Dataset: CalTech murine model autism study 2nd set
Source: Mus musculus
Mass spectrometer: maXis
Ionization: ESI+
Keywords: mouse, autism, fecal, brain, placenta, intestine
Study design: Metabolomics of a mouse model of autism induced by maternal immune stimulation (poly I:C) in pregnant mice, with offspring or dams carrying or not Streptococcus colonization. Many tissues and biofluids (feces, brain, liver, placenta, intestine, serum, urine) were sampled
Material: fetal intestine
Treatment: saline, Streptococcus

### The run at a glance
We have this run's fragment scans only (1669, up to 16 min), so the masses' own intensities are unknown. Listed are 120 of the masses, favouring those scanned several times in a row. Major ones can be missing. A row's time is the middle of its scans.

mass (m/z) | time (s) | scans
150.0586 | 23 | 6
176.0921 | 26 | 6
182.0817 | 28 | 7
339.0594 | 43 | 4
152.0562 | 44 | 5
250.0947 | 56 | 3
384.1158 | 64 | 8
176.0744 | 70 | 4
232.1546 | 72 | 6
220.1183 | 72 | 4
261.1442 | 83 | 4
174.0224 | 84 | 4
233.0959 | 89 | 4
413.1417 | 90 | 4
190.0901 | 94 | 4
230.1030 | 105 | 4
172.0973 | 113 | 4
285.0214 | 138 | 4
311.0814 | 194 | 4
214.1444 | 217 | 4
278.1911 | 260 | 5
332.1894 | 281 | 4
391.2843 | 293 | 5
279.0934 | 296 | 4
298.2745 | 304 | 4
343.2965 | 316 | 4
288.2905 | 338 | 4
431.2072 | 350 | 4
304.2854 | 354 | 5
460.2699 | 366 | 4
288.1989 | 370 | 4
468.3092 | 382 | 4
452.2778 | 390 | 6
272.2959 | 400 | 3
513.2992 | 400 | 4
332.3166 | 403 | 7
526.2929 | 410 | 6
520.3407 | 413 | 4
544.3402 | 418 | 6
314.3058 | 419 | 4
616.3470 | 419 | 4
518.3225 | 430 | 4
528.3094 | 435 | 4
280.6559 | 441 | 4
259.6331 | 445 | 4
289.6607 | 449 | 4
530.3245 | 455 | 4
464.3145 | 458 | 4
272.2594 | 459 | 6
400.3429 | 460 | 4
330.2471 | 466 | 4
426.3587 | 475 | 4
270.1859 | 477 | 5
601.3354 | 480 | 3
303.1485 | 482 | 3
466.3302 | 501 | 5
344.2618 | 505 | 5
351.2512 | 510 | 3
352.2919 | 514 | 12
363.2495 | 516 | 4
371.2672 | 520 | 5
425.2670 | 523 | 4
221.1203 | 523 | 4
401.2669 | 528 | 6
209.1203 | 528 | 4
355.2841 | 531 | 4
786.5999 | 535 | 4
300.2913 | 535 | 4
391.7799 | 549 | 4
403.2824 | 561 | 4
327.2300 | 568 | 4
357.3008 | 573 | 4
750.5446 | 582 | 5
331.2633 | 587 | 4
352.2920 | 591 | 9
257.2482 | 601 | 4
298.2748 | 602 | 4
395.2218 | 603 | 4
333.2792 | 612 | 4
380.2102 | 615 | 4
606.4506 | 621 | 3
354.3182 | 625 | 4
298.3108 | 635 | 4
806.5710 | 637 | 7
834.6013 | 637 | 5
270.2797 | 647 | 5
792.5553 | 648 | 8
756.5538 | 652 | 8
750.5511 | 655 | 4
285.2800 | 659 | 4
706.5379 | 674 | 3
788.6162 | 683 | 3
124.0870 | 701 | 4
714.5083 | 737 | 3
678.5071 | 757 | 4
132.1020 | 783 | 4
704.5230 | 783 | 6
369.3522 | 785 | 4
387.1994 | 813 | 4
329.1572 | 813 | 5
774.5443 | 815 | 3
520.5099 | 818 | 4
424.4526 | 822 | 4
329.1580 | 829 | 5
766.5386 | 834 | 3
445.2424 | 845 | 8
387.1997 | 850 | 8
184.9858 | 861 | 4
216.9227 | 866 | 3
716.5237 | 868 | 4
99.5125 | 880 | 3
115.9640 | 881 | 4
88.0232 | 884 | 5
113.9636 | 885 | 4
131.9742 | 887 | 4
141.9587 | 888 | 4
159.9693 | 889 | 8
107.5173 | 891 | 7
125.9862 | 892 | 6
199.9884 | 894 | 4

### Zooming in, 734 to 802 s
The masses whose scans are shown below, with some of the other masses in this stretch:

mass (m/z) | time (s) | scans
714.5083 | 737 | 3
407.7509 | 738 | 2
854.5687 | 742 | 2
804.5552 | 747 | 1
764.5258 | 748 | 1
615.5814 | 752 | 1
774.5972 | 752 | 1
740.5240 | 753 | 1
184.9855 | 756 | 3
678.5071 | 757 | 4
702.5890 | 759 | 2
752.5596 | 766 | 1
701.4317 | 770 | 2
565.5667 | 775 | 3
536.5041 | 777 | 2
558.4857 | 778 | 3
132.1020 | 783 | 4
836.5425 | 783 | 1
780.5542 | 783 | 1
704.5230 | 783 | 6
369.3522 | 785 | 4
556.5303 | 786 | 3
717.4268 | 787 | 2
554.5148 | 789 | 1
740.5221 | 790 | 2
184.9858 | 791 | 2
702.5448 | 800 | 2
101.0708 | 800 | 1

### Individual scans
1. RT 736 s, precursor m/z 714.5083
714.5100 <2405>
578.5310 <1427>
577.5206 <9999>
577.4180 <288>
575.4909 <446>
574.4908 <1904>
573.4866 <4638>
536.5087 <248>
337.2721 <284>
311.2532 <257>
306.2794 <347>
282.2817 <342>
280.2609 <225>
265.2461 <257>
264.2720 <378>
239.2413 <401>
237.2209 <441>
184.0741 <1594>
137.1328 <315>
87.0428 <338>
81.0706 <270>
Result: Ion formula C39H73NO8P+; adduct and structure open. Likely class: Glycerophospholipids.
Fragment ions: 184.0741 = C5H15NO4P+; 237.2209 = C16H29O+; 573.4866 = C37H65O4+ (C2H8NO4P lost); 577.5206 = C37H69O4+ (C2H4NO4P lost); 714.5100 = C39H73NO8P+ precursor

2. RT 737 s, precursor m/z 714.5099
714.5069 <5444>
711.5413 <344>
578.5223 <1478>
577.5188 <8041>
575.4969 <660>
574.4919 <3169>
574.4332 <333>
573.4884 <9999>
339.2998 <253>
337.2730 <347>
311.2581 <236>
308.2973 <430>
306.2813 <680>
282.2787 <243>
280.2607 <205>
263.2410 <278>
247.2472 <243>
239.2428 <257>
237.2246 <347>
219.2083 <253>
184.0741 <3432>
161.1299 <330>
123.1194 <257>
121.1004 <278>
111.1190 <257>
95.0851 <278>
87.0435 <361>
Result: Ion formula C39H73NO8P+; adduct and structure open. Likely class: Glycerophospholipids.
Fragment ions: 184.0741 = C5H15NO4P+; 573.4884 = C37H65O4+ (C2H8NO4P lost); 577.5188 = C37H69O4+ (C2H4NO4P lost); 714.5069 = C39H73NO8P+ precursor

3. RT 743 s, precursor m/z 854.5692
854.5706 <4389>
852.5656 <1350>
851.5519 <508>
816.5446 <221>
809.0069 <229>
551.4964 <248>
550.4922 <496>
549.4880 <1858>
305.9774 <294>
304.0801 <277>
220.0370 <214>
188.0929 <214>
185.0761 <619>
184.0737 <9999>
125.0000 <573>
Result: PC 42:10, C50H80NO8P, [M+H]+; phosphatidylcholine by its class-specific fragments.
Fragment ions: 125.0000 = C2H6O4P+; 184.0737 = C5H15NO4P+; 549.4880 = C35H65O4+

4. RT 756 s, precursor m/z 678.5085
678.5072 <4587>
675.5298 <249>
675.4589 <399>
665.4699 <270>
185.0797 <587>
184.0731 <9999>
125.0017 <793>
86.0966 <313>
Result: PC 28:0, C36H72NO8P, [M+H]+; phosphatidylcholine by its class-specific fragments.
Fragment ions: 184.0731 = C5H15NO4P+; 678.5072 = C36H73NO8P+ precursor

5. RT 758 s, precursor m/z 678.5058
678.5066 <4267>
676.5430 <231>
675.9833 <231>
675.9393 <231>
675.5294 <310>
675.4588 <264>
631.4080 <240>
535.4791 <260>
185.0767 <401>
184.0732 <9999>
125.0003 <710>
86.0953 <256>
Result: Level 3: PC 28:0 | C36H72NO8P | [M+H]+.
Fragment ions: 125.0003 = C2H6O4P+; 184.0732 = C5H15NO4P+; 678.5066 = C36H73NO8P+ precursor

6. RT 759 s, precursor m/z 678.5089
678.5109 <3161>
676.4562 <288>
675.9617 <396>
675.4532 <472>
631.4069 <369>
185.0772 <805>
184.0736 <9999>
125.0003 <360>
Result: Fragments are those of a phosphatidylcholine. Mass fits PC 28:0, C36H72NO8P, as [M+H]+.
Fragment ions: 184.0736 = C5H15NO4P+; 678.5109 = C36H73NO8P+ precursor

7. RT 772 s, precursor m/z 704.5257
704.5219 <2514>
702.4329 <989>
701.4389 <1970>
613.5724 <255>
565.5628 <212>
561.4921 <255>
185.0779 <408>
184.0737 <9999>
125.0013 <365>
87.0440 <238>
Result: phosphatidylcholine; PC 30:1; C38H74NO8P; [M+H]+.
Fragment ions: 184.0737 = C5H15NO4P+; 704.5219 = C38H75NO8P+ precursor

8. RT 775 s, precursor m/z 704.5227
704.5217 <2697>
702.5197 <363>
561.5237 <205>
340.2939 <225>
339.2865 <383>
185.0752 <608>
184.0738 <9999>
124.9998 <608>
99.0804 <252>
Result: Lipid: PC 30:1 (C38H74NO8P, [M+H]+).
Fragment ions: 124.9998 = C2H6O4P+; 184.0738 = C5H15NO4P+

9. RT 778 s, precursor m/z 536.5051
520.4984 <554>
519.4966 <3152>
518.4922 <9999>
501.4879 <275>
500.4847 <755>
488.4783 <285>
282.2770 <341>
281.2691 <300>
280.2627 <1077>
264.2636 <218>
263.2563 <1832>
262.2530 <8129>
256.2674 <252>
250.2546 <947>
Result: C34H66NO3+; most likely C34H65NO3 as [M+H]+. No structure assigned. Likely class: Sphingolipids.
Fragment ions: 262.2530 = C18H32N+; 500.4847 = C34H62NO+ (2 H2O lost); 518.4922 = C34H64NO2+ (H2O lost)

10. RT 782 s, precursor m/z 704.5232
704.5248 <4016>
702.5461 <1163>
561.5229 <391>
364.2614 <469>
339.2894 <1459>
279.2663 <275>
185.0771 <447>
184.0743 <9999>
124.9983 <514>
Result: Lipid: PC 30:1 (C38H74NO8P, [M+H]+).
Fragment ions: 184.0743 = C5H15NO4P+; 339.2894 = C21H39O3+; 364.2614 = C18H39NO4P+; 704.5248 = C38H75NO8P+ precursor

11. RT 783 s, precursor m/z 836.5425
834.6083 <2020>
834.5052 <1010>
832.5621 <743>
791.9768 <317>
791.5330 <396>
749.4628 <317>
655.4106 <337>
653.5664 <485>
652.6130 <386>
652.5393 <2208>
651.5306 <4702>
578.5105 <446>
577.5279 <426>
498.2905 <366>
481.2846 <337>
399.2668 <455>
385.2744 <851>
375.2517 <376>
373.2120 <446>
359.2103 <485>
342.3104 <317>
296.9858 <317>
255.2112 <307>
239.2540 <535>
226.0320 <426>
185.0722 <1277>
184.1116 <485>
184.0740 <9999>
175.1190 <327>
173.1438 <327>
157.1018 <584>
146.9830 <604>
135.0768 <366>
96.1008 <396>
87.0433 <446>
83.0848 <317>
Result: Ion formula probably C46H79NO10P+.
Fragment ions: 87.0433 = C4H7O2+; 157.1018 = C12H13+; 184.0740 = C5H15NO4P+; 184.1116 = C13H14N+; 385.2744 = C25H37O3+; 399.2668 = C22H40O4P+

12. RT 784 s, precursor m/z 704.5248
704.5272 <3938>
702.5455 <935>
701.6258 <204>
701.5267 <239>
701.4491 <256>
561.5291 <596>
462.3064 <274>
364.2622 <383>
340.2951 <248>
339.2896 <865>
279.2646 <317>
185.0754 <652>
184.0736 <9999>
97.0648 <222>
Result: [M+H]+ of PC 30:1, C38H74NO8P (rule-based lipid annotation).
Fragment ions: 184.0736 = C5H15NO4P+; 339.2896 = C21H39O3+; 704.5272 = C38H75NO8P+ precursor

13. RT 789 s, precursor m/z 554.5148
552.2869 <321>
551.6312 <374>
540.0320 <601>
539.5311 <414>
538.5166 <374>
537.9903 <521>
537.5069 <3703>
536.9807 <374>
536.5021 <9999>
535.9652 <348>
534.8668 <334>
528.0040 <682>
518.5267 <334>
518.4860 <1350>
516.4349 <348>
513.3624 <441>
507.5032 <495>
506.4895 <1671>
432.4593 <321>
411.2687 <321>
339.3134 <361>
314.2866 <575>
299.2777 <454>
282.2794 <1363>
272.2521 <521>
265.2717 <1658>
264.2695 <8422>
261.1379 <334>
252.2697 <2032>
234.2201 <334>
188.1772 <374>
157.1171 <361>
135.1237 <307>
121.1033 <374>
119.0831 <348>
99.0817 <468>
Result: Ion formula C34H68NO4+; adduct and structure open. This scan alone may not settle the call.

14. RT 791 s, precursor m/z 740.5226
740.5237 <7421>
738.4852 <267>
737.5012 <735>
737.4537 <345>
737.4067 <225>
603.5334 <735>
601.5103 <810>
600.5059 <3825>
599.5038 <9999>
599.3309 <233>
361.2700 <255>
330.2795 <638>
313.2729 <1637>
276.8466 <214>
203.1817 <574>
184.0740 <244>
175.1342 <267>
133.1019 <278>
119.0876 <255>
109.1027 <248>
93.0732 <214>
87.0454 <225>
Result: Fragments are those of a phosphatidylethanolamine. Mass fits PE 36:4, C41H74NO8P, as [M+H]+. Only the total of carbons and double bonds is known.
Fragment ions: 313.2729 = C19H37O3+; 330.2795 = C22H36NO+; 599.5038 = C39H67O4+ (C2H8NO4P lost); 603.5334 = C39H71O4+ (C2H4NO4P lost); 740.5237 = C41H75NO8P+ precursor

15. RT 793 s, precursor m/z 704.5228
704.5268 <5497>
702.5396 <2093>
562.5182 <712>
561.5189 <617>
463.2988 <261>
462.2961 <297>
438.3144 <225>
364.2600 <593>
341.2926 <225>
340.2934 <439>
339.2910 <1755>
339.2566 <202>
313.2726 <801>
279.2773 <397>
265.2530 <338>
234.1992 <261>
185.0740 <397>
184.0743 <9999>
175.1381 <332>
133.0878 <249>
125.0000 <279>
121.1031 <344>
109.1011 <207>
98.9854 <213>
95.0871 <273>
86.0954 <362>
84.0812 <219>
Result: Lipid: PC 30:1 (C38H74NO8P, [M+H]+).
Fragment ions: 184.0743 = C5H15NO4P+; 339.2910 = C21H39O3+; 562.5182 = C36H68NO3+ (C2H7O5P lost); 704.5268 = C38H75NO8P+ precursor

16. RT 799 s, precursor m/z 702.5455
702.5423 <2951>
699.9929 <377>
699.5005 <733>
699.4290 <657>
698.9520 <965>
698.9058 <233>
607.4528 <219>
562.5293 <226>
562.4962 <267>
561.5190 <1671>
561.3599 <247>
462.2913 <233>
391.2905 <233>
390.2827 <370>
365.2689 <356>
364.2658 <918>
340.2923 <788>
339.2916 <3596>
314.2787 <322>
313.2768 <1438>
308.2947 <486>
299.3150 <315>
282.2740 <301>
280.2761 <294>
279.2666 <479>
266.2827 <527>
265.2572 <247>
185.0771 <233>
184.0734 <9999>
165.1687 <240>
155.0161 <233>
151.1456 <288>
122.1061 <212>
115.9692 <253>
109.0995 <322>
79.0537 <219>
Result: Ion formula C39H77NO7P+; adduct and structure open. Likely class: Glycerophospholipids.
Fragment ions: 184.0734 = C5H15NO4P+; 308.2947 = C20H38NO+; 313.2768 = C22H35N+•; 339.2916 = C24H37N+•; 702.5423 = C39H77NO7P+ precursor

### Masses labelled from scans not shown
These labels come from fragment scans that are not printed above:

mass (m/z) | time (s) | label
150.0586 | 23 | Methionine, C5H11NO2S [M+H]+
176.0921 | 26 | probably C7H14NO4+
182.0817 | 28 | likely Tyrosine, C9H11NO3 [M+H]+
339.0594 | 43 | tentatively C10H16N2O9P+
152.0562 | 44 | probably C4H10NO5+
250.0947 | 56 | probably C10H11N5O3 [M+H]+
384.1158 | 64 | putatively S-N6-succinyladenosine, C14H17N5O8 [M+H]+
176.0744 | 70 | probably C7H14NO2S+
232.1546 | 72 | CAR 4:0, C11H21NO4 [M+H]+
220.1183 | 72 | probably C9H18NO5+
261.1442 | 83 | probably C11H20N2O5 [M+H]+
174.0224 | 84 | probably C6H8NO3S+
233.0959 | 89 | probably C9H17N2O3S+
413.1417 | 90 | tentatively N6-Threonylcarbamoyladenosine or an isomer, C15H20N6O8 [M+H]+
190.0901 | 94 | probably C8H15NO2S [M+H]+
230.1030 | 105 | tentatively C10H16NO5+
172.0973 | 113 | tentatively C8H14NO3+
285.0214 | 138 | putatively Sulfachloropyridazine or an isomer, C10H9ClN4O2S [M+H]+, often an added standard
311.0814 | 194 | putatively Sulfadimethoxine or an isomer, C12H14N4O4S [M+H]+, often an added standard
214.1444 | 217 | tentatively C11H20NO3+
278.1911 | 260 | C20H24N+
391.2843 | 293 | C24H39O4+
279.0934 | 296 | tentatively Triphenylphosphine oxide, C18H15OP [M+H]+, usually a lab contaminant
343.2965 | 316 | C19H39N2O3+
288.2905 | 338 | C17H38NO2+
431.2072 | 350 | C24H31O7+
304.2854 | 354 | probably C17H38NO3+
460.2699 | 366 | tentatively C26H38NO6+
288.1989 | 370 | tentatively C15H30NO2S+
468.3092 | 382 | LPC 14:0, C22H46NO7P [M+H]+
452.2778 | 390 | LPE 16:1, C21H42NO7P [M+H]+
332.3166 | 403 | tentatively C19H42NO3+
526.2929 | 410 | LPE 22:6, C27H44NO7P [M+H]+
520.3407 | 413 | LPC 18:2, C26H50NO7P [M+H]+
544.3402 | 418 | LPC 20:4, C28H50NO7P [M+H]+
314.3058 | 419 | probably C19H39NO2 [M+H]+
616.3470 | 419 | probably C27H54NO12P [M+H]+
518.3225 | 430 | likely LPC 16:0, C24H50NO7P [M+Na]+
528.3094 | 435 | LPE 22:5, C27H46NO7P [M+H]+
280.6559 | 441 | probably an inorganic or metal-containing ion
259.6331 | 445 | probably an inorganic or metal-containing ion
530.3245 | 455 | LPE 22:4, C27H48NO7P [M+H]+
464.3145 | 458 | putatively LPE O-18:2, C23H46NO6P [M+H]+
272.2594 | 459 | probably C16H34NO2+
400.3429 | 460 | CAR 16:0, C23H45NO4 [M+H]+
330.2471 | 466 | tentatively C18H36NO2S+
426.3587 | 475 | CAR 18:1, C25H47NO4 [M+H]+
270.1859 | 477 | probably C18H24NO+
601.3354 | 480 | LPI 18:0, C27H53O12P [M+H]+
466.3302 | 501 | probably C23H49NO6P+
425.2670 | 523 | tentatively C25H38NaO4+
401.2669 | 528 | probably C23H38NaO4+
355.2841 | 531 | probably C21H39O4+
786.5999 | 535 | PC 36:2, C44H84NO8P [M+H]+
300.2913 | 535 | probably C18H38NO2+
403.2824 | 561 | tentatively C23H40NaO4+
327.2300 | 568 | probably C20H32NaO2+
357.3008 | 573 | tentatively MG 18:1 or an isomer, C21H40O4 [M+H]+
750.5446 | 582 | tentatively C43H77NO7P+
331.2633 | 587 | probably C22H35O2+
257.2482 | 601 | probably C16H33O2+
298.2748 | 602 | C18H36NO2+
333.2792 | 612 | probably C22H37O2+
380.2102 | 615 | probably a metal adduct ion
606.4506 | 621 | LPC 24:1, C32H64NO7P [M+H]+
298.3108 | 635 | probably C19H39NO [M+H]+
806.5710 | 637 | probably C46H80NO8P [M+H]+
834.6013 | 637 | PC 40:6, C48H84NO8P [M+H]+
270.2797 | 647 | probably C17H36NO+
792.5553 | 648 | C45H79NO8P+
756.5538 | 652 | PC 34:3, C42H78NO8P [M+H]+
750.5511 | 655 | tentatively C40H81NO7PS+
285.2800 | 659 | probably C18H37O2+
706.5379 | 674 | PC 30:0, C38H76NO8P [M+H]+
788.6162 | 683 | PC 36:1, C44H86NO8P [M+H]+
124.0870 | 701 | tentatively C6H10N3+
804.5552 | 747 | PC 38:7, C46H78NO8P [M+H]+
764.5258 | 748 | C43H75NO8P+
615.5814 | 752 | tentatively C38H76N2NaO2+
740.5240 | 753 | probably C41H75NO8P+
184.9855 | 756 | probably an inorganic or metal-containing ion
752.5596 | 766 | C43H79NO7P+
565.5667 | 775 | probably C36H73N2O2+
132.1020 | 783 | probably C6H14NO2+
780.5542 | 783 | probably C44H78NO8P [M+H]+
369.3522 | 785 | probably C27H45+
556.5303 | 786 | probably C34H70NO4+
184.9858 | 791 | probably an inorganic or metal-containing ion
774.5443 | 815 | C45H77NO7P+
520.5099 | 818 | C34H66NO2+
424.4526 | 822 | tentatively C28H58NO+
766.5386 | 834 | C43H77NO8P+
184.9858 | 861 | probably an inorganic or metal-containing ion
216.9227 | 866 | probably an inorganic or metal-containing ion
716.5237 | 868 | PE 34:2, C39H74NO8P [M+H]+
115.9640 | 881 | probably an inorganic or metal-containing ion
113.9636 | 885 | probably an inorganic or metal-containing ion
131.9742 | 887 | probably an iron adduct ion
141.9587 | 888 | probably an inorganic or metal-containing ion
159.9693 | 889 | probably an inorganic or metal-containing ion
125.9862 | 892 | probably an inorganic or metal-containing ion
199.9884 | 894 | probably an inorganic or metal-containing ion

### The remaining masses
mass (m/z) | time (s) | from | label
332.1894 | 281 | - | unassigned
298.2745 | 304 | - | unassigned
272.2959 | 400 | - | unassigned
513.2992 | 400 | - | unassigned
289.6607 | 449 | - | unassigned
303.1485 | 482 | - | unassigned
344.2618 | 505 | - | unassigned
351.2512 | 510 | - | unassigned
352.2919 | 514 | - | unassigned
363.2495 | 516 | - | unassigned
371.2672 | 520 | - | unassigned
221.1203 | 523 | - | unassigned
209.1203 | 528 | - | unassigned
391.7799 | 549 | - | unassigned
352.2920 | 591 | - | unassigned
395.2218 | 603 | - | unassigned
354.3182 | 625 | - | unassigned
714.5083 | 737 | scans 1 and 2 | C39H73NO8P+
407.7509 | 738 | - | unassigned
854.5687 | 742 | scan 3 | PC 42:10, C50H80NO8P [M+H]+
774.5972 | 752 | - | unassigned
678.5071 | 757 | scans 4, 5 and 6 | PC 28:0, C36H72NO8P [M+H]+
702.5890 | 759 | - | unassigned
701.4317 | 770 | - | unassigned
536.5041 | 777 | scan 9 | probably C34H65NO3 [M+H]+
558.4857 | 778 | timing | probably [M+Na]+ of the molecule that gives 536.5041 (C34H65NO3)
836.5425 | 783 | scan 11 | tentatively C46H79NO10P+
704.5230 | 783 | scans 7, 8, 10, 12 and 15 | PC 30:1, C38H74NO8P [M+H]+
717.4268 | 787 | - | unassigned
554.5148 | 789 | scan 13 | probably C34H68NO4+
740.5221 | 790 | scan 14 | PE 36:4, C41H74NO8P [M+H]+
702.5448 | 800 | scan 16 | C39H77NO7P+
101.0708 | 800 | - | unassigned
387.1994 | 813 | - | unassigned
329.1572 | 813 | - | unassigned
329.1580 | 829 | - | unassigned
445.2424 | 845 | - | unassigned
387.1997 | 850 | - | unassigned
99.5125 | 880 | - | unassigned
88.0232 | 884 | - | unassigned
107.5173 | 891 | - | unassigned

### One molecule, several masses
- At 777 s, 2 masses probably come from one molecule, C34H65NO3: 536.5041 [M+H]+ and 558.4857 [M+Na]+.